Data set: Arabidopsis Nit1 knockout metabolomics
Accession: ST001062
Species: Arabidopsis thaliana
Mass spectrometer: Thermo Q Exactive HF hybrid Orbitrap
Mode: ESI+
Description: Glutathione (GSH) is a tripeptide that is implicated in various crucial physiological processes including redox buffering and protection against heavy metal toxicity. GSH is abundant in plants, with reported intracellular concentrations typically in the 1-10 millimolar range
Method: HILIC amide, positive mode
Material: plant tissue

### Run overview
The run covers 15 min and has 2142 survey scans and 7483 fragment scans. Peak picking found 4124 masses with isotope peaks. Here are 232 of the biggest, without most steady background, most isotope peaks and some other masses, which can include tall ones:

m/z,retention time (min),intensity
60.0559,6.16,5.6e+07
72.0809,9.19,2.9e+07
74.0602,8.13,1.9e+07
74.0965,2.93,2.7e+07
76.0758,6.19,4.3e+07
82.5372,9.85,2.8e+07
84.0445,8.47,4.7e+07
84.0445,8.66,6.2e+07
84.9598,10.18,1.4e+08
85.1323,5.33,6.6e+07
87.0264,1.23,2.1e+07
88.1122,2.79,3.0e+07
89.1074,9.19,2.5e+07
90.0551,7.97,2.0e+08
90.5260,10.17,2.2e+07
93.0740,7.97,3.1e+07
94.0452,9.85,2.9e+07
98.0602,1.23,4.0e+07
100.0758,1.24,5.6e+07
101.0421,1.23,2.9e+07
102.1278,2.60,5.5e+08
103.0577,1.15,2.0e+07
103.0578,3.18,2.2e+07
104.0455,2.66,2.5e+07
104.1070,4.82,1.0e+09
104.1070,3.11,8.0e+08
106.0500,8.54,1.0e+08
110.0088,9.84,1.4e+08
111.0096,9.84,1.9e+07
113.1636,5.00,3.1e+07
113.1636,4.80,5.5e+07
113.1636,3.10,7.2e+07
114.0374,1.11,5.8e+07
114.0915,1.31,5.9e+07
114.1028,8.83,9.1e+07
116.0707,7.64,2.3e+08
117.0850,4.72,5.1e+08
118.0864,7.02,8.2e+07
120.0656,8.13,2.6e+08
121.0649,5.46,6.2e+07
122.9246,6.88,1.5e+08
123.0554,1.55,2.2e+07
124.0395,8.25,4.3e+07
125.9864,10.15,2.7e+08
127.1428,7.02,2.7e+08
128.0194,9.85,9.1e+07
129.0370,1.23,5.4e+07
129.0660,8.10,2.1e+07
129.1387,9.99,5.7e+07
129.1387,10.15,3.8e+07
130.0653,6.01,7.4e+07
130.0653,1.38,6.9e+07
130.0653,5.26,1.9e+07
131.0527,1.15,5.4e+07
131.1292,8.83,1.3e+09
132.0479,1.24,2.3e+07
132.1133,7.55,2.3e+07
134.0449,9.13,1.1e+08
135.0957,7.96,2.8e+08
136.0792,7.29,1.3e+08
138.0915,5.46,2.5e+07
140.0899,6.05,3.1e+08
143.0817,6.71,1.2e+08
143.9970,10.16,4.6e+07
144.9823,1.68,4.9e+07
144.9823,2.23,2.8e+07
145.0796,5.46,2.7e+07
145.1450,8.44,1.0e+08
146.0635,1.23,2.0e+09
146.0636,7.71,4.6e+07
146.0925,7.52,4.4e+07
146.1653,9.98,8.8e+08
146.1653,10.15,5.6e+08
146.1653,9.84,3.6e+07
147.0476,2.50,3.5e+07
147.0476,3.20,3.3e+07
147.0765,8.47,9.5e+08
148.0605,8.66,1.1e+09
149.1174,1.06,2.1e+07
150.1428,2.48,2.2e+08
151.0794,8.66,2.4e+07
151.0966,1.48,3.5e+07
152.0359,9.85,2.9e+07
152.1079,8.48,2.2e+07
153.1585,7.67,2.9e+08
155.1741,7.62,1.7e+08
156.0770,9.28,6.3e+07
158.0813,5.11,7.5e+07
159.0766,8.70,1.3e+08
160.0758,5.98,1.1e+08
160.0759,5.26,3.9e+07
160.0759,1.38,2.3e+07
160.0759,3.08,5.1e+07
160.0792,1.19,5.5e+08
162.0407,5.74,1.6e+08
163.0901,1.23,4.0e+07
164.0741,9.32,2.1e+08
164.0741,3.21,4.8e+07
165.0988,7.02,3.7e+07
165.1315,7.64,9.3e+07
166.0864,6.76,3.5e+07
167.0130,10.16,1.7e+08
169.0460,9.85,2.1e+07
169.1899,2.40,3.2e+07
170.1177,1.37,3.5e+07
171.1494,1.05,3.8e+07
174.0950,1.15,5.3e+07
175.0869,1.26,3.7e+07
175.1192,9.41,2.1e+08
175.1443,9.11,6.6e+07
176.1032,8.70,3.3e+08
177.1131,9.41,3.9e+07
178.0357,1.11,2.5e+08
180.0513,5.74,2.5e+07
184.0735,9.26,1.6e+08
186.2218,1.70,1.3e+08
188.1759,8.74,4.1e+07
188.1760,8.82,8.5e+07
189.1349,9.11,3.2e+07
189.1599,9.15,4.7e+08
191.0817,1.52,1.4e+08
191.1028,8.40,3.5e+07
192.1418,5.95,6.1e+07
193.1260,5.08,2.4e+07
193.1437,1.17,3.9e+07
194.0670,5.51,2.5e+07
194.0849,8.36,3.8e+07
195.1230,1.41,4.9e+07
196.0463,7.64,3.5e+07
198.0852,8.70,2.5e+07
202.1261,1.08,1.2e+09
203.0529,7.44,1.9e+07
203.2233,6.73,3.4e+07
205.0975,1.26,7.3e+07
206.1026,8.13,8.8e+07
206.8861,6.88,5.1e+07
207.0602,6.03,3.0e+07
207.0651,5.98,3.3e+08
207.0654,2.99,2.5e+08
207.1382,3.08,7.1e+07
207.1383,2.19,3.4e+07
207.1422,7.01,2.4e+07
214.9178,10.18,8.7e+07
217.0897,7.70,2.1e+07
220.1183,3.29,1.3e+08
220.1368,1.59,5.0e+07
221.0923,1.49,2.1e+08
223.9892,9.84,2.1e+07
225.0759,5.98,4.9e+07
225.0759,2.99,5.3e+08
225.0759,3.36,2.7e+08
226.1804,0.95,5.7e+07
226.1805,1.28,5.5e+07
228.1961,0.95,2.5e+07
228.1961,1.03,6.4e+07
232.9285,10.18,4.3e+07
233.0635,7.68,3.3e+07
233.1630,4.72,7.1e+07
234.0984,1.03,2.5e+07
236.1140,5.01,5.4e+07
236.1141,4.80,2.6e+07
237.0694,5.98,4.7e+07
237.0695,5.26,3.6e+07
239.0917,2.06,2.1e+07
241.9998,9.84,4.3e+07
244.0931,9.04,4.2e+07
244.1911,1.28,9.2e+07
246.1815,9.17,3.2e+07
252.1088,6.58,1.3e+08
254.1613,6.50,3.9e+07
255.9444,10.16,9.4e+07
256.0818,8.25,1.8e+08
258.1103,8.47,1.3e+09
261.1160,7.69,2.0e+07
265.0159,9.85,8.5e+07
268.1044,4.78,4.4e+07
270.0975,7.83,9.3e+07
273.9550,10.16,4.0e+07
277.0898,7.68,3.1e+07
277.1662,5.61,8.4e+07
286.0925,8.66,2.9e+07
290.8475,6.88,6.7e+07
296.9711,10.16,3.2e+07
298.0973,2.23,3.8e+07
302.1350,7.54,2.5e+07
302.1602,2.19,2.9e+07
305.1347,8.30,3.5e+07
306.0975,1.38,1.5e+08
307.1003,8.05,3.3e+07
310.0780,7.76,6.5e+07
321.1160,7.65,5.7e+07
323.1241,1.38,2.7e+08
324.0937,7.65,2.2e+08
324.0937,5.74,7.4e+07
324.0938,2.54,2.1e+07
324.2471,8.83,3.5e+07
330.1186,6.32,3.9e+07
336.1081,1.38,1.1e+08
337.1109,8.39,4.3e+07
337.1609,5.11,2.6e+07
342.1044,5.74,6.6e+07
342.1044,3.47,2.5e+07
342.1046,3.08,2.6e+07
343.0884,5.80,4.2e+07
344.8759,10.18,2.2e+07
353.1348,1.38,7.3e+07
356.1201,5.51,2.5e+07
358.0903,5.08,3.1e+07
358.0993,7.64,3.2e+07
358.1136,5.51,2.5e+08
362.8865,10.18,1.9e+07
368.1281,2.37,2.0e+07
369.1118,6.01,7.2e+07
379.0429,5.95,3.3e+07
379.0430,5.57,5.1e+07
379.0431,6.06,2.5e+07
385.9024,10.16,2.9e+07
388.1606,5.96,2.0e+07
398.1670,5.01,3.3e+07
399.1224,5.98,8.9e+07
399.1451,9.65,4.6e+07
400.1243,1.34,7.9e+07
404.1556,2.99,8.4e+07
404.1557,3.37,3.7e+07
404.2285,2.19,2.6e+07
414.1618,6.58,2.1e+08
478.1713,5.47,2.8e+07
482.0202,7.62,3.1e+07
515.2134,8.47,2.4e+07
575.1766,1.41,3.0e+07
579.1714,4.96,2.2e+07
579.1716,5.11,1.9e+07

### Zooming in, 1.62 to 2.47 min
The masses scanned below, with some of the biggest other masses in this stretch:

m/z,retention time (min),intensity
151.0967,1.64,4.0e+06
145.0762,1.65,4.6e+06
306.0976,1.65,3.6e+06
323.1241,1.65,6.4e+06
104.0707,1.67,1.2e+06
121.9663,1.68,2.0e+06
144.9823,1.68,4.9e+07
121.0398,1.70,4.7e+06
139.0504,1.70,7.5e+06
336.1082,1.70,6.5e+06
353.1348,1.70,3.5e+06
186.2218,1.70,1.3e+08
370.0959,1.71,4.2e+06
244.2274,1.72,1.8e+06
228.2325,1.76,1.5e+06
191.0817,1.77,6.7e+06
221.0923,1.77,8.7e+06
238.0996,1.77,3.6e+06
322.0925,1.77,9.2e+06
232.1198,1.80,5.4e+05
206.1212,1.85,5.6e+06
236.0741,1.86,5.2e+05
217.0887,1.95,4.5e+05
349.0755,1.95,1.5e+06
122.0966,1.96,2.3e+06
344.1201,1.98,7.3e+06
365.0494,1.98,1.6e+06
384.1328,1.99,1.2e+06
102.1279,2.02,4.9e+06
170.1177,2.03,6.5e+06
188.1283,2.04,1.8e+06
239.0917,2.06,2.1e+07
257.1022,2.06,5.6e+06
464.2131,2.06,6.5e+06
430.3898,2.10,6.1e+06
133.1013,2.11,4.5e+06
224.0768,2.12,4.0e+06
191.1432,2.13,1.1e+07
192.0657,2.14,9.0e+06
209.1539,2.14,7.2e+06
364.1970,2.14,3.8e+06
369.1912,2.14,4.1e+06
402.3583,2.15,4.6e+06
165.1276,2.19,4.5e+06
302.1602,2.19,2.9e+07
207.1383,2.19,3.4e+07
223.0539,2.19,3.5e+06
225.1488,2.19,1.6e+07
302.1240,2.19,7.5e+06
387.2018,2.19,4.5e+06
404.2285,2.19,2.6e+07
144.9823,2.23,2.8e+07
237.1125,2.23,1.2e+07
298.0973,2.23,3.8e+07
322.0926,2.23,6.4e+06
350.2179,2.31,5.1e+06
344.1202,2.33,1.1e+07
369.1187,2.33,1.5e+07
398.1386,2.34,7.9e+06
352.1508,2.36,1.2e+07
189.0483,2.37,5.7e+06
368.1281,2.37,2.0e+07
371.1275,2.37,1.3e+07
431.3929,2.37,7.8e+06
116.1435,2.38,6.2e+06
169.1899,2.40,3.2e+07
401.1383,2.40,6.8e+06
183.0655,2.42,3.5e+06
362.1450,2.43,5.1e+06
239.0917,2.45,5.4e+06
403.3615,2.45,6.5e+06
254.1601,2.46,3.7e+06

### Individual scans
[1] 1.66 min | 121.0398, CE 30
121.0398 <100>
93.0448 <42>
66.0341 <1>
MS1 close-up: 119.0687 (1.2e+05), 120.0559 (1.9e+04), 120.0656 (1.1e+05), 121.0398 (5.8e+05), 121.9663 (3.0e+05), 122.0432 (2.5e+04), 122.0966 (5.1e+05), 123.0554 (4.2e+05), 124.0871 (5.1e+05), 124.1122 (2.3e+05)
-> Composition C6H5N2O+; not identified further.
Peaks:
  93.0448 C5H5N2+ (loss of CO)
  121.0398 C6H5N2O+ (precursor)
Candidates for C6H4N2O [M+H]+, with the chance of each:
  2-formylpyrrole-1-carbonitrile, N#Cn1cccc1C=O (0.04)
  pyrrolo[1,2-a]imidazol-5-one, O=C1C=Cc2nccn21 (0.04)
  5-formyl-1H-pyrrole-2-carbonitrile, N#Cc1ccc(C=O)[nH]1 (0.04)
  other (0.88)

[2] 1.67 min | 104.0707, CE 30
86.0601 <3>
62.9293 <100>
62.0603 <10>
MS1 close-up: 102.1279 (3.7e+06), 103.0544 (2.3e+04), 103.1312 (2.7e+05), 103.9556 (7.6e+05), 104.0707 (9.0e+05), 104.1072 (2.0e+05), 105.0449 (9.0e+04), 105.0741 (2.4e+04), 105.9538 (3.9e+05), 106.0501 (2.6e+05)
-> Best ion formula, uncertain: C4H10NO2+. This ion alone may not settle the call. Some main peaks are unassigned, so the spectrum may be mixed. The spectrum may be mixed.

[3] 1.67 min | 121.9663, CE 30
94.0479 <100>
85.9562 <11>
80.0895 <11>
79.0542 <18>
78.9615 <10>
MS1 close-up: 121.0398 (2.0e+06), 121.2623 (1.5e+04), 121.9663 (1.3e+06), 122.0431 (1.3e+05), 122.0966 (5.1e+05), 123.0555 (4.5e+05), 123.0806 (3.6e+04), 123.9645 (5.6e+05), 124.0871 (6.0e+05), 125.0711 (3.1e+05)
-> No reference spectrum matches. No confident formula. Mass differences fit HNCO to 78.9615.

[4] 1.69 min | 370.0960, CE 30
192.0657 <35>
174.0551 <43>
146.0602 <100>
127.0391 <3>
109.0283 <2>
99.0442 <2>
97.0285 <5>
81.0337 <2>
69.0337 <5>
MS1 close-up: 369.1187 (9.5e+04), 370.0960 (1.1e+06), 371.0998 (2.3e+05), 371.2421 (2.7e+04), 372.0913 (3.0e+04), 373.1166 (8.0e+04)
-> Likely formula C16H19NO7S ([M+H]+, ion C16H20NO7S+).
Peaks:
  69.0337 C4H5O+
  97.0285 C5H5O2+
  146.0602 C9H8NO+
  174.0551 C10H8NO2+
  192.0657 C10H10NO3+

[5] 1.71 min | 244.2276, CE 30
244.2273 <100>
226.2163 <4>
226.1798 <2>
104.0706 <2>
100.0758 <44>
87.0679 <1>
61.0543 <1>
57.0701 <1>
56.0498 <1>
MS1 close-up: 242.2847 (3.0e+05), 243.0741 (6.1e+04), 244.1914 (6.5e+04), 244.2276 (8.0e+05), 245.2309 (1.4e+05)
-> Likely formula C14H29NO2 ([M+H]+, ion C14H30NO2+).
Peaks:
  100.0758 C5H10NO+
  104.0706 C4H10NO2+
  226.2163 C14H28NO+ (loss of H2O)
  244.2273 C14H30NO2+ (precursor)

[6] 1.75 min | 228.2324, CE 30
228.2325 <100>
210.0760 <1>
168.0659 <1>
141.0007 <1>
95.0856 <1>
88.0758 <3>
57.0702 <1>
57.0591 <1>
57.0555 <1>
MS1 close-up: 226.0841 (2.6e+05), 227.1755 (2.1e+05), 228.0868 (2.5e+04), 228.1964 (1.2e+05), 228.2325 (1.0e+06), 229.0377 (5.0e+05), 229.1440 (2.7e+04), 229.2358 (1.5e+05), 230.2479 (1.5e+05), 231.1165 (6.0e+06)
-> Likely formula C14H29NO ([M+H]+, ion C14H30NO+).
Peaks:
  57.0702 C4H9+
  88.0758 C4H10NO+
  95.0856 C7H11+
  228.2325 C14H30NO+ (precursor)
Candidates for C14H29NO [M+H]+, with the chance of each:
  Tetradecanamide, CCCCCCCCCCCCCC(N)=O (0.25)
  NN-Dimethyllauramide, CCCCCCCCCCCC(=O)N(C)C (0.07)
  4-decylmorpholine, CCCCCCCCCCN1CCOCC1 (0.04)
  other (0.64)

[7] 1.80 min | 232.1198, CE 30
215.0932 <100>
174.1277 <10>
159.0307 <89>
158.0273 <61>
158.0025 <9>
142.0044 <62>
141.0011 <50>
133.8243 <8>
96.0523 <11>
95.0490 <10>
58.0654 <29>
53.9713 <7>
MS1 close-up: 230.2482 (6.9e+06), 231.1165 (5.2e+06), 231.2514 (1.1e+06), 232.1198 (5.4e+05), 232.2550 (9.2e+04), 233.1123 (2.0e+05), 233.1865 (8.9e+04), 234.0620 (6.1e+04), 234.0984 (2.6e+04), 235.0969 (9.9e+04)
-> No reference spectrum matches. No confident formula. Mass differences fit NH3 to 215.0932. Small ions: 174.1277 C12H16N+, 95.0490 C6H7O+, 58.0654 C3H8N+.

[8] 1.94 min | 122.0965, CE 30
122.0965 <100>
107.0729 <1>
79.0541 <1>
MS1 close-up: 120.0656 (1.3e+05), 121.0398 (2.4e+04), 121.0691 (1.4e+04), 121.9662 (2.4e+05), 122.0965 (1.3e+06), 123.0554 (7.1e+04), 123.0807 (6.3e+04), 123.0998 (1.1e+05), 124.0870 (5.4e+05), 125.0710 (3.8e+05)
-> Likely formula C8H11N ([M+H]+, ion C8H12N+). This scan alone may not settle the call.
Peaks:
  79.0541 C6H7+ (loss of C2H5N)
  107.0729 C7H9N+•
  122.0965 C8H12N+ (precursor)
Candidates for C8H11N [M+H]+, with the chance of each:
  2,4,6-Trimethylpyridine, Cc1cc(C)nc(C)c1 (0.37)
  2,6-Xylidine, Cc1cccc(C)c1N (0.05)
  other (0.58)

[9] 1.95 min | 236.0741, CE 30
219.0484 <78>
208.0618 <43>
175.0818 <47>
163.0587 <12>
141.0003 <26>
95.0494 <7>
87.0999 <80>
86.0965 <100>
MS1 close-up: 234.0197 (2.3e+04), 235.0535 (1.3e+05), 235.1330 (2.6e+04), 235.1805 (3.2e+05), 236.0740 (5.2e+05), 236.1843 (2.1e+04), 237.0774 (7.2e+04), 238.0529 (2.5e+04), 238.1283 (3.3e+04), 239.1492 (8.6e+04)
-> Composition C12H14NO2S+; not identified further. This scan alone may not settle the call.

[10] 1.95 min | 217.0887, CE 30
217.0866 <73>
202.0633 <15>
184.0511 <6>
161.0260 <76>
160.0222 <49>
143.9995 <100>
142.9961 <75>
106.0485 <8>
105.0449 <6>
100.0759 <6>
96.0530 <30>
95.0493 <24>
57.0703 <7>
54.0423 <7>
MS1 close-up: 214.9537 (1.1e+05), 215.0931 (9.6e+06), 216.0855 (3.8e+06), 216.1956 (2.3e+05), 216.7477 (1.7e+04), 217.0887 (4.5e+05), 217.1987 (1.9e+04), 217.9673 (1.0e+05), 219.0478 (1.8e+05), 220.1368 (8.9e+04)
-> Probably not a sample metabolite as such: magnesium adduct ion, MgC4H16N3O4Na+.

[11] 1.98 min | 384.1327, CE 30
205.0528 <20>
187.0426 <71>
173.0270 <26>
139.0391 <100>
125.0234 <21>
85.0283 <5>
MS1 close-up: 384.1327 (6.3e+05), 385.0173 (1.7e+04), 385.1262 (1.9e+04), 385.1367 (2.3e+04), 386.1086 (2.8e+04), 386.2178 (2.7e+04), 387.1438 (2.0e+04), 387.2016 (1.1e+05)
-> Likely formula C14H22O9S ([M+NH4]+, ion C14H26NO9S+).
Peaks:
  85.0283 C4H5O2+
  125.0234 C6H5O3+
  139.0391 C7H7O3+
  173.0270 C7H9O3S+
  187.0426 C8H11O3S+
  205.0528 C8H13O4S+

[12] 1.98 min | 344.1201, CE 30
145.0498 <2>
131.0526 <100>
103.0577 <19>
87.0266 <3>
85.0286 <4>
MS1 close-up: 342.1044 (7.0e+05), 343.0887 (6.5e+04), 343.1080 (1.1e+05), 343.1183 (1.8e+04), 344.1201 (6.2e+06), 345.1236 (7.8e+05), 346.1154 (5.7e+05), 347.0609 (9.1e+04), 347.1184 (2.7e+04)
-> Likely formula C12H22O6S2 ([M+NH4]+, ion C12H26NO6S2+).
Peaks:
  85.0286 C4H5O2+
  103.0577 C5H11S+
  131.0526 C6H11OS+
Candidates for C12H22O6S2 [M+NH4]+, with the chance of each:
  CSCCCCC(=O)SC1OC(CO)C(O)C(O)C1O (in silico) (0.21)
  other (0.79)

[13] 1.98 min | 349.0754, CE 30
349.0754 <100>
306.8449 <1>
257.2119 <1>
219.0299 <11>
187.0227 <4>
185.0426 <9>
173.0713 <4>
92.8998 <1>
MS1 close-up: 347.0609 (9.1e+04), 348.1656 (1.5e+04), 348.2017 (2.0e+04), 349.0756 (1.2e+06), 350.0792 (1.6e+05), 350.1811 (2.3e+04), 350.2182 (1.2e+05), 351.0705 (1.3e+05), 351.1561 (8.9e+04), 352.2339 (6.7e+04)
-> Elutes with scan 12, and the two masses fit one molecule, C12H22O6S2, as [M+NH4]+ there and [M+Na]+ here. So this ion is probably C12H22NaO6S2+.
Peaks:
  187.0227 C6H12NaOS2+
  219.0299 C6H12NaO5S+
  349.0754 C12H22NaO6S2+ (precursor)

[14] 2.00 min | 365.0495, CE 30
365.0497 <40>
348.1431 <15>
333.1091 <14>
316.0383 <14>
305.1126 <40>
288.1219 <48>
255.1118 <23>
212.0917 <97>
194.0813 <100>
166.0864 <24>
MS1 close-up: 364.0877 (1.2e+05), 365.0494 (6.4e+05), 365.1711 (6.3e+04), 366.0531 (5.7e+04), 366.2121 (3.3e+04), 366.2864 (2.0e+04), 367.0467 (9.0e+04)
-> Comes out with scan 12, and together they fit one molecule, C12H22O6S2, as [M+NH4]+ there and [M+K]+ here. That would make the ion C12H22KO6S2+.

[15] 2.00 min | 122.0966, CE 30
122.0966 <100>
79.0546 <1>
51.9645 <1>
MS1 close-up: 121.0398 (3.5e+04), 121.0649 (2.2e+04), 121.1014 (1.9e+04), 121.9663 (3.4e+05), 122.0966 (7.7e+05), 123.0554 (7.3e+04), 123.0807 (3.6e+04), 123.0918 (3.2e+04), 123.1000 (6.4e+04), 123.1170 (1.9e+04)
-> Composition C8H12N+; not identified further. This scan alone may not settle the call.
Peaks:
  79.0546 C6H7+ (loss of C2H5N)
  122.0966 C8H12N+ (precursor)

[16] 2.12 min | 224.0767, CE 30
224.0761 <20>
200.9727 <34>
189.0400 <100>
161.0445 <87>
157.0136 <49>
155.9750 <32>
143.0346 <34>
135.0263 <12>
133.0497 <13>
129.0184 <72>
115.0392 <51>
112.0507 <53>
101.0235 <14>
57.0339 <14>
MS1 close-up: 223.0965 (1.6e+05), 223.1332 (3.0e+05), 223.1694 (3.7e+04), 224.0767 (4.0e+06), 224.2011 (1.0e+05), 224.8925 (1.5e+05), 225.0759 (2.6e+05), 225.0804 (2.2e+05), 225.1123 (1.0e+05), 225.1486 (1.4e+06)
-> Likely formula C7H10O7 ([M+NH4]+, ion C7H14NO7+).
Peaks:
  57.0339 C3H5O+
  101.0235 C4H5O3+
  115.0392 C5H7O3+
  129.0184 C5H5O4+
  133.0497 C5H9O4+ (loss of C2H5NO3)
  143.0346 C6H7O4+
  157.0136 C6H5O5+
  161.0445 C6H9O5+ (loss of CH5NO2)
  189.0400 C7H9O6+ (loss of H2O + NH3)
  224.0761 C7H14NO7+ (precursor)
Candidates for C7H10O7 [M+NH4]+, with the chance of each:
  1-methoxypropane-1,2,3-tricarboxylic acid, COC(C(=O)O)C(CC(=O)O)C(=O)O (0.07)
  2-hydroxy-2-(2-methoxy-2-oxoethyl)butanedioic acid, COC(=O)CC(O)(CC(=O)O)C(=O)O (0.05)
  other (0.88)

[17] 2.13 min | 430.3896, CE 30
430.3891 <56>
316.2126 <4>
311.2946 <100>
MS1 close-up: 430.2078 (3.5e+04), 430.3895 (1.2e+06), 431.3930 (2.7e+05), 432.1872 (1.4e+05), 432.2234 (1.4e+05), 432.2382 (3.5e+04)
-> Composition C25H52NO4+; not identified further.
Peaks:
  311.2946 C20H39O2+
  430.3891 C25H52NO4+ (precursor)

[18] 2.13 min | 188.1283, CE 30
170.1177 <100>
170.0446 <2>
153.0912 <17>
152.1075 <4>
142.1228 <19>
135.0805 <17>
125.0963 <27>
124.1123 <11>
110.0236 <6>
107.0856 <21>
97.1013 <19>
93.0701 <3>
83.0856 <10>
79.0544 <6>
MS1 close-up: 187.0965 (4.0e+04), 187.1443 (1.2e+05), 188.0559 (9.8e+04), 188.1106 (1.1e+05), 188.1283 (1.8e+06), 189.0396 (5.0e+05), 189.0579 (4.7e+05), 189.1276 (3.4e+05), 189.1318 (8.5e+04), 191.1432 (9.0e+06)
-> Likely formula C9H17NO3 ([M+H]+, ion C9H18NO3+).
Peaks:
  79.0544 C6H7+
  83.0856 C6H11+
  97.1013 C7H13+ (loss of C2H5NO3)
  107.0856 C8H11+
  124.1123 C8H14N+ (loss of CH2O2 + H2O)
  125.0963 C8H13O+ (loss of CH5NO2)
  135.0805 C9H11O+ (loss of 2 H2O + NH3)
  142.1228 C8H16NO+ (loss of CH2O2)
  152.1075 C9H14NO+ (loss of 2 H2O)
  153.0912 C9H13O2+ (loss of H2O + NH3)
  170.1177 C9H16NO2+ (loss of H2O)
Candidates for C9H17NO3 [M+H]+, with the chance of each:
  9-amino-9-oxononanoic acid, NC(=O)CCCCCCCC(=O)O (0.35)
  8-amino-7-oxononanoic acid, CC(N)C(=O)CCCCCC(=O)O (0.07)
  8-amino-2-methyl-8-oxooctanoic acid, CC(CCCCCC(N)=O)C(=O)O (0.05)
  other (0.53)

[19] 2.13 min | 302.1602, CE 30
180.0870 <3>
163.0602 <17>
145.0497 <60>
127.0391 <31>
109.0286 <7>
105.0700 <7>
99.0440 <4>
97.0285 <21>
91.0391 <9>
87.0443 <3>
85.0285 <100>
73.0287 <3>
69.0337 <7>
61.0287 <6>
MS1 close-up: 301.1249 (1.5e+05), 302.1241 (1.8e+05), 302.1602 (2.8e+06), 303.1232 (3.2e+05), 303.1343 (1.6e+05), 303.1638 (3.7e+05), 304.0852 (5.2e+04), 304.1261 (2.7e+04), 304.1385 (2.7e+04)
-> C14H20O6, seen as [M+NH4]+. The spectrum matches Phenylethyl 2-Glucoside, OCC1OC(OCCc2ccccc2)C(O)C(O)C1O (MSI level 2). Isomers are not excluded.
Peaks:
  61.0287 C2H5O2+
  69.0337 C4H5O+
  73.0287 C3H5O2+
  85.0285 C4H5O2+
  87.0443 C4H7O2+
  91.0391 C3H7O3+
  97.0285 C5H5O2+
  99.0440 C5H7O2+
  105.0700 C8H9+
  109.0286 C6H5O2+
  127.0391 C6H7O3+
  145.0497 C6H9O4+
  163.0602 C6H11O5+
  180.0870 C6H14NO5+

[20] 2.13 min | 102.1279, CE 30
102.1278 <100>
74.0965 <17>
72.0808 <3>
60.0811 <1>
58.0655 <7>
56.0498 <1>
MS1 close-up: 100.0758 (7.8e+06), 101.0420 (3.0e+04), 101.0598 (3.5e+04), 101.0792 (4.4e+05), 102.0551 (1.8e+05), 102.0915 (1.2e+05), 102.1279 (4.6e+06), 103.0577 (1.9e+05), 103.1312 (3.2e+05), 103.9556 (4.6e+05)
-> Likely formula C6H15N ([M+H]+, ion C6H16N+). Class: Organonitrogen compounds.
Peaks:
  58.0655 C3H8N+ (loss of C3H8)
  60.0811 C3H10N+ (loss of C3H6)
  72.0808 C4H10N+ (loss of C2H6)
  74.0965 C4H12N+ (loss of C2H4)
  102.1278 C6H16N+ (precursor)
Candidates for C6H15N [M+H]+, with the chance of each:
  Triethylamine, CCN(CC)CC (0.45)
  other (0.55)

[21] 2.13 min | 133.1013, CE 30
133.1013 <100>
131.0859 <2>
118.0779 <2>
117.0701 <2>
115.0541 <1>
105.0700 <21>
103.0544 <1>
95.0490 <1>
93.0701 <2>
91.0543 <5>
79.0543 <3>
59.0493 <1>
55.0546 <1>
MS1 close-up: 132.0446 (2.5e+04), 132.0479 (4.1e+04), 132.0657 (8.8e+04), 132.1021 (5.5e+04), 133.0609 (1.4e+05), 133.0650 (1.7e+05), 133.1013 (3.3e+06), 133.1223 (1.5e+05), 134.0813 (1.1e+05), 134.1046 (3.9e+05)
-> Composition C10H13+; not identified further.
Peaks:
  79.0543 C6H7+ (loss of C4H6)
  91.0543 C7H7+ (loss of C3H6)
  93.0701 C7H9+ (loss of C3H4)
  103.0544 C8H7+ (loss of C2H6)
  105.0700 C8H9+ (loss of C2H4)
  117.0701 C9H9+ (loss of CH4)
  118.0779 C9H10+•
  133.1013 C10H13+ (precursor)

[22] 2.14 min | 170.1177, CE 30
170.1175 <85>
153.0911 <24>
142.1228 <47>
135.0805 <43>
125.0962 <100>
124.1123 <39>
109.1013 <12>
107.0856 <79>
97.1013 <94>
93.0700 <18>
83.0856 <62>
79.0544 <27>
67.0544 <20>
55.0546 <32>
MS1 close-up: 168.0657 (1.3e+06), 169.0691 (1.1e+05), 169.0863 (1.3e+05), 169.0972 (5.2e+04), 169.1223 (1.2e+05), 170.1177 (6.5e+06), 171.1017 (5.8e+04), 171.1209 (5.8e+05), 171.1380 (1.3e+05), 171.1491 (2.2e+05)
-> Composition C9H16NO2+; not identified further.
Peaks:
  55.0546 C4H7+
  67.0544 C5H7+
  79.0544 C6H7+ (loss of C3H9NO2)
  83.0856 C6H11+ (loss of C3H5NO2)
  93.0700 C7H9+ (loss of C2H7NO2)
  97.1013 C7H13+ (loss of C2H3NO2)
  107.0856 C8H11+ (loss of CH5NO2)
  109.1013 C8H13+ (loss of CH3NO2)
  124.1123 C8H14N+ (loss of CH2O2)
  125.0962 C8H13O+ (loss of CH3NO)
  135.0805 C9H11O+ (loss of H2O + NH3)
  142.1228 C8H16NO+ (loss of CO)
  153.0911 C9H13O2+ (loss of NH3)
  170.1175 C9H16NO2+ (precursor)

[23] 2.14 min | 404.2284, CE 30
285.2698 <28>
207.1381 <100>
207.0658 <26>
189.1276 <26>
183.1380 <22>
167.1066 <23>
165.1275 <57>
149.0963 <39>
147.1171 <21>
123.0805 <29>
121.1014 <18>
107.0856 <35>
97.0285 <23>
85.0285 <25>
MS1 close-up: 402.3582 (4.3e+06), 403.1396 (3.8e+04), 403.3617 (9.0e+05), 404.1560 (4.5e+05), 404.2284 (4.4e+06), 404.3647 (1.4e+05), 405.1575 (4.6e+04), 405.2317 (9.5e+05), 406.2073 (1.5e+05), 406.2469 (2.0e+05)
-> Likely formula C19H30O8 ([M+NH4]+, ion C19H34NO8+).
Peaks:
  85.0285 C4H5O2+
  97.0285 C5H5O2+
  107.0856 C8H11+
  121.1014 C9H13+
  123.0805 C8H11O+
  147.1171 C11H15+
  149.0963 C10H13O+
  165.1275 C11H17O+
  167.1066 C10H15O2+
  183.1380 C11H19O2+
  189.1276 C13H17O+
  207.0658 C11H11O4+
  207.1381 C13H19O2+

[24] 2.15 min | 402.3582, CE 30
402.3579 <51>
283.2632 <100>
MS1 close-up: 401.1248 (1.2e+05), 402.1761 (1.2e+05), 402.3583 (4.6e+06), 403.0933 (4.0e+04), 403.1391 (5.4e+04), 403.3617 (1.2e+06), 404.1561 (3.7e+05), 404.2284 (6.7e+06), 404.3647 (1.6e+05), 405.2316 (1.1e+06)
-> Best ion formula, uncertain: C23H48NO4+.
Peaks:
  283.2632 C18H35O2+
  402.3579 C23H48NO4+ (precursor)

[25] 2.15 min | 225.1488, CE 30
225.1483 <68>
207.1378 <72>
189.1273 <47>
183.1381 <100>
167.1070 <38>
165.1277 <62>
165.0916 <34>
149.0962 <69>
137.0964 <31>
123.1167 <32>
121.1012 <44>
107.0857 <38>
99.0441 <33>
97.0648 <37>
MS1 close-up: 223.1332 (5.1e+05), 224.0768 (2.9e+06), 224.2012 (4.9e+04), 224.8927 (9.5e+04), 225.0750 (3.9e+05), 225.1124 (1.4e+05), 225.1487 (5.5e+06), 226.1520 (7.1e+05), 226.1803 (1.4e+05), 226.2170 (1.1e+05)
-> Composition C13H21O3+; not identified further.
Peaks:
  97.0648 C6H9O+
  99.0441 C5H7O2+
  107.0857 C8H11+
  121.1012 C9H13+
  123.1167 C9H15+
  137.0964 C9H13O+ (loss of C4H8O2)
  149.0962 C10H13O+ (loss of C3H8O2)
  165.0916 C10H13O2+ (loss of C3H8O)
  165.1277 C11H17O+ (loss of C2H4O2)
  167.1070 C10H15O2+ (loss of C3H6O)
  183.1381 C11H19O2+ (loss of C2H2O)
  189.1273 C13H17O+ (loss of 2 H2O)
  207.1378 C13H19O2+ (loss of H2O)
  225.1483 C13H21O3+ (precursor)

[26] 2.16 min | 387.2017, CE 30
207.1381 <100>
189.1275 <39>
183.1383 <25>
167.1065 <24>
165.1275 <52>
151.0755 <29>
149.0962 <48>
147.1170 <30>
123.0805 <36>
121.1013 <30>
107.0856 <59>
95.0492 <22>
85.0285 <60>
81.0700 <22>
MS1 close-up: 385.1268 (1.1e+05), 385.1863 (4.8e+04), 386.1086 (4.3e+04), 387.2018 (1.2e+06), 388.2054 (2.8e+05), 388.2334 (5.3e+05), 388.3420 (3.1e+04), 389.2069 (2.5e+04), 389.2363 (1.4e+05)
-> Elutes with scan 23, and together they fit one molecule, C19H30O8, as [M+NH4]+ there and [M+H]+ here. So this ion is probably C19H31O8+.
Peaks:
  81.0700 C6H9+
  85.0285 C4H5O2+
  95.0492 C6H7O+
  107.0856 C8H11+
  121.1013 C9H13+
  123.0805 C8H11O+
  147.1170 C11H15+
  149.0962 C10H13O+
  151.0755 C9H11O2+
  165.1275 C11H17O+
  167.1065 C10H15O2+
  183.1383 C11H19O2+
  189.1275 C13H17O+
  207.1381 C13H19O2+

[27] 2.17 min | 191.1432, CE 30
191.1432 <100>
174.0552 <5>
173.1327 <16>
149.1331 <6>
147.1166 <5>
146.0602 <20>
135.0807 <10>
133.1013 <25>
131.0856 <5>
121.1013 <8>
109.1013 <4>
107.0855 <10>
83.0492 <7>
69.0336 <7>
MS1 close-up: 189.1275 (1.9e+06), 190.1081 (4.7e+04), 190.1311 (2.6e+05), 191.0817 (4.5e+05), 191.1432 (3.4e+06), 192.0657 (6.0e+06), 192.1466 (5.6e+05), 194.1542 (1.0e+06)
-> Composition C13H19O+; not identified further.
Peaks:
  69.0336 C4H5O+
  83.0492 C5H7O+
  107.0855 C8H11+ (loss of C5H8O)
  109.1013 C8H13+ (loss of C5H6O)
  121.1013 C9H13+ (loss of C4H6O)
  131.0856 C10H11+ (loss of C3H8O)
  133.1013 C10H13+ (loss of C3H6O)
  135.0807 C9H11O+ (loss of C4H8)
  147.1166 C11H15+ (loss of C2H4O)
  149.1331 C11H17+ (loss of C2H2O)
  173.1327 C13H17+ (loss of H2O)
  191.1432 C13H19O+ (precursor)

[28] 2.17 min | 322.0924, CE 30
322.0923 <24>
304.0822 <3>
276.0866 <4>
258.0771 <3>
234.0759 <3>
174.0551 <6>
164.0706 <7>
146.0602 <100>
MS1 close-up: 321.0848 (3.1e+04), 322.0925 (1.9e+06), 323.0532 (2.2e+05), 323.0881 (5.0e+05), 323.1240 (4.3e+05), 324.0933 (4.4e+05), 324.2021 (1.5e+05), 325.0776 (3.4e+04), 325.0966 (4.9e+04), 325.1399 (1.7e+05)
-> Composition C15H16NO7+; not identified further.
Peaks:
  146.0602 C9H8NO+
  164.0706 C9H10NO2+
  174.0551 C10H8NO2+
  276.0866 C14H14NO5+ (loss of CH2O2)
  322.0923 C15H16NO7+ (precursor)
Candidates, with the chance of each:
  O=C1OC2C(O)COC2(O)C1(O)Cc1c[nH]c2cccc(O)c12 as [M+H]+ (in silico) (0.08)
  O=C(OC1=C(CO)N=C2C=CC=CC21)C1OC(O)(CO)C(O)C1O as [M+H-H2O]+ (0.03)
  other (0.89)

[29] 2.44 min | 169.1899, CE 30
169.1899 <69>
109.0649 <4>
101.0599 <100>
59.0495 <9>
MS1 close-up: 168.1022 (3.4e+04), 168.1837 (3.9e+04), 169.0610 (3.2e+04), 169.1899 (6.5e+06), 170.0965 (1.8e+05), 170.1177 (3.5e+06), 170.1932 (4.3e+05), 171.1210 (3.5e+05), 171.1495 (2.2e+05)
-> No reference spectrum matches. No confident formula.

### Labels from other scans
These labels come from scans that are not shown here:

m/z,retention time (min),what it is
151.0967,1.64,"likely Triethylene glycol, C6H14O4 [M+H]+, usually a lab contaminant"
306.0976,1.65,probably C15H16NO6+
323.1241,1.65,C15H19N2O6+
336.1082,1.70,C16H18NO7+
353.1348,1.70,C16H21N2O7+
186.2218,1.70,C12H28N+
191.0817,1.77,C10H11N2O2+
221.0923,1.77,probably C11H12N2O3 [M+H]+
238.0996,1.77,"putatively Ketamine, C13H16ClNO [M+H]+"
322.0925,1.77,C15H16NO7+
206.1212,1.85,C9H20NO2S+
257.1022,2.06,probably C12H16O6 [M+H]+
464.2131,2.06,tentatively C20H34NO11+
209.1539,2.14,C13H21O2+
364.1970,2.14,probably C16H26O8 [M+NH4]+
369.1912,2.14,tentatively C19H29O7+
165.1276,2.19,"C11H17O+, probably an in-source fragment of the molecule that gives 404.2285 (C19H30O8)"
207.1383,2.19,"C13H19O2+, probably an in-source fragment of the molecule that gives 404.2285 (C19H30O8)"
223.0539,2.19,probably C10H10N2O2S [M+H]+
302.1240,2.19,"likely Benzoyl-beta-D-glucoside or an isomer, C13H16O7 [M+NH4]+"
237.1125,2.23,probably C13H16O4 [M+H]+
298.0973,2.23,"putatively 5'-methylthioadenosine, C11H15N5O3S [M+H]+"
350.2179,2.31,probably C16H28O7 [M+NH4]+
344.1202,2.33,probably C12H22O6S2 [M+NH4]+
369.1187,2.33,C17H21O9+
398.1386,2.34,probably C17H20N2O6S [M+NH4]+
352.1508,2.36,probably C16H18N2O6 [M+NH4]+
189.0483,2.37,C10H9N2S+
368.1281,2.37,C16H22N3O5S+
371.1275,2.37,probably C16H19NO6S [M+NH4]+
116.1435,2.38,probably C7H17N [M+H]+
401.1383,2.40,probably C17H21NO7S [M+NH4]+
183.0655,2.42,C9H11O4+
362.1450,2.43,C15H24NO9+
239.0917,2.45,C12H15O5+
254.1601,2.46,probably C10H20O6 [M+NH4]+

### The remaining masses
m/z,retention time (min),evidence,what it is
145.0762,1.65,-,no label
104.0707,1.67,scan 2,tentatively C4H10NO2+ (the spectrum may be mixed)
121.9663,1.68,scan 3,no label
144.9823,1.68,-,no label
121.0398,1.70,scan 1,C6H5N2O+
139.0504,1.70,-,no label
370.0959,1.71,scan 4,probably C16H19NO7S [M+H]+
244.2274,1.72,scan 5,probably C14H29NO2 [M+H]+
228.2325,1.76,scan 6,probably C14H29NO [M+H]+
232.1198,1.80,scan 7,no label
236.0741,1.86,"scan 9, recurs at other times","probably C12H14NO2S+ (perhaps background, or a peak's tail)"
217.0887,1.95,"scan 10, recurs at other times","probably a magnesium adduct ion (perhaps background, or a peak's tail)"
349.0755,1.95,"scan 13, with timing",probably [M+Na]+ of the molecule that gives 344.1201 (C12H22O6S2)
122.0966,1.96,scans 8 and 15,probably C8H11N [M+H]+
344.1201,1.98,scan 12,probably C12H22O6S2 [M+NH4]+
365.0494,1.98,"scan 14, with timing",probably [M+K]+ of the molecule that gives 344.1201 (C12H22O6S2)
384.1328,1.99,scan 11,probably C14H22O9S [M+NH4]+
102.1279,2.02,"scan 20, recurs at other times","probably C6H15N [M+H]+ (perhaps background, or a peak's tail)"
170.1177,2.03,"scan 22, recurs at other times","C9H16NO2+ (perhaps background, or a peak's tail)"
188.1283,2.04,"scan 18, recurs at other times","probably C9H17NO3 [M+H]+ (perhaps background, or a peak's tail)"
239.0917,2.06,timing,probably [M+H-H2O]+ of the molecule that gives 257.1022 (C12H16O6)
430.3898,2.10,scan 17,C25H52NO4+
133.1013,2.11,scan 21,C10H13+
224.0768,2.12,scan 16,probably C7H10O7 [M+NH4]+
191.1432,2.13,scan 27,C13H19O+
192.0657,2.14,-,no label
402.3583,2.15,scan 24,tentatively C23H48NO4+
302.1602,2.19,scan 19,"putatively Phenylethyl 2-Glucoside or an isomer, C14H20O6 [M+NH4]+"
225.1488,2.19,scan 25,C13H21O3+
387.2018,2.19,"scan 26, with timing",probably [M+H]+ of the molecule that gives 404.2285 (C19H30O8)
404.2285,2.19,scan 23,probably C19H30O8 [M+NH4]+
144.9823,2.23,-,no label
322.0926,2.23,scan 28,C15H16NO7+
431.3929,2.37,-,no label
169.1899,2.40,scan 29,no label
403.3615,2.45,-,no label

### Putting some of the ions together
- At 1.98 min, 3 masses probably come from one molecule, C12H22O6S2: 344.1201 [M+NH4]+, 349.0755 [M+Na]+ and 365.0494 [M+K]+.
- At 2.06 min, 2 masses probably come from one molecule, C12H16O6: 257.1022 [M+H]+ and 239.0917 [M+H-H2O]+.
- At 2.19 min, 4 masses probably come from one molecule, C19H30O8: 404.2285 [M+NH4]+, 387.2018 [M+H]+, 165.1276 fragment and 207.1383 fragment.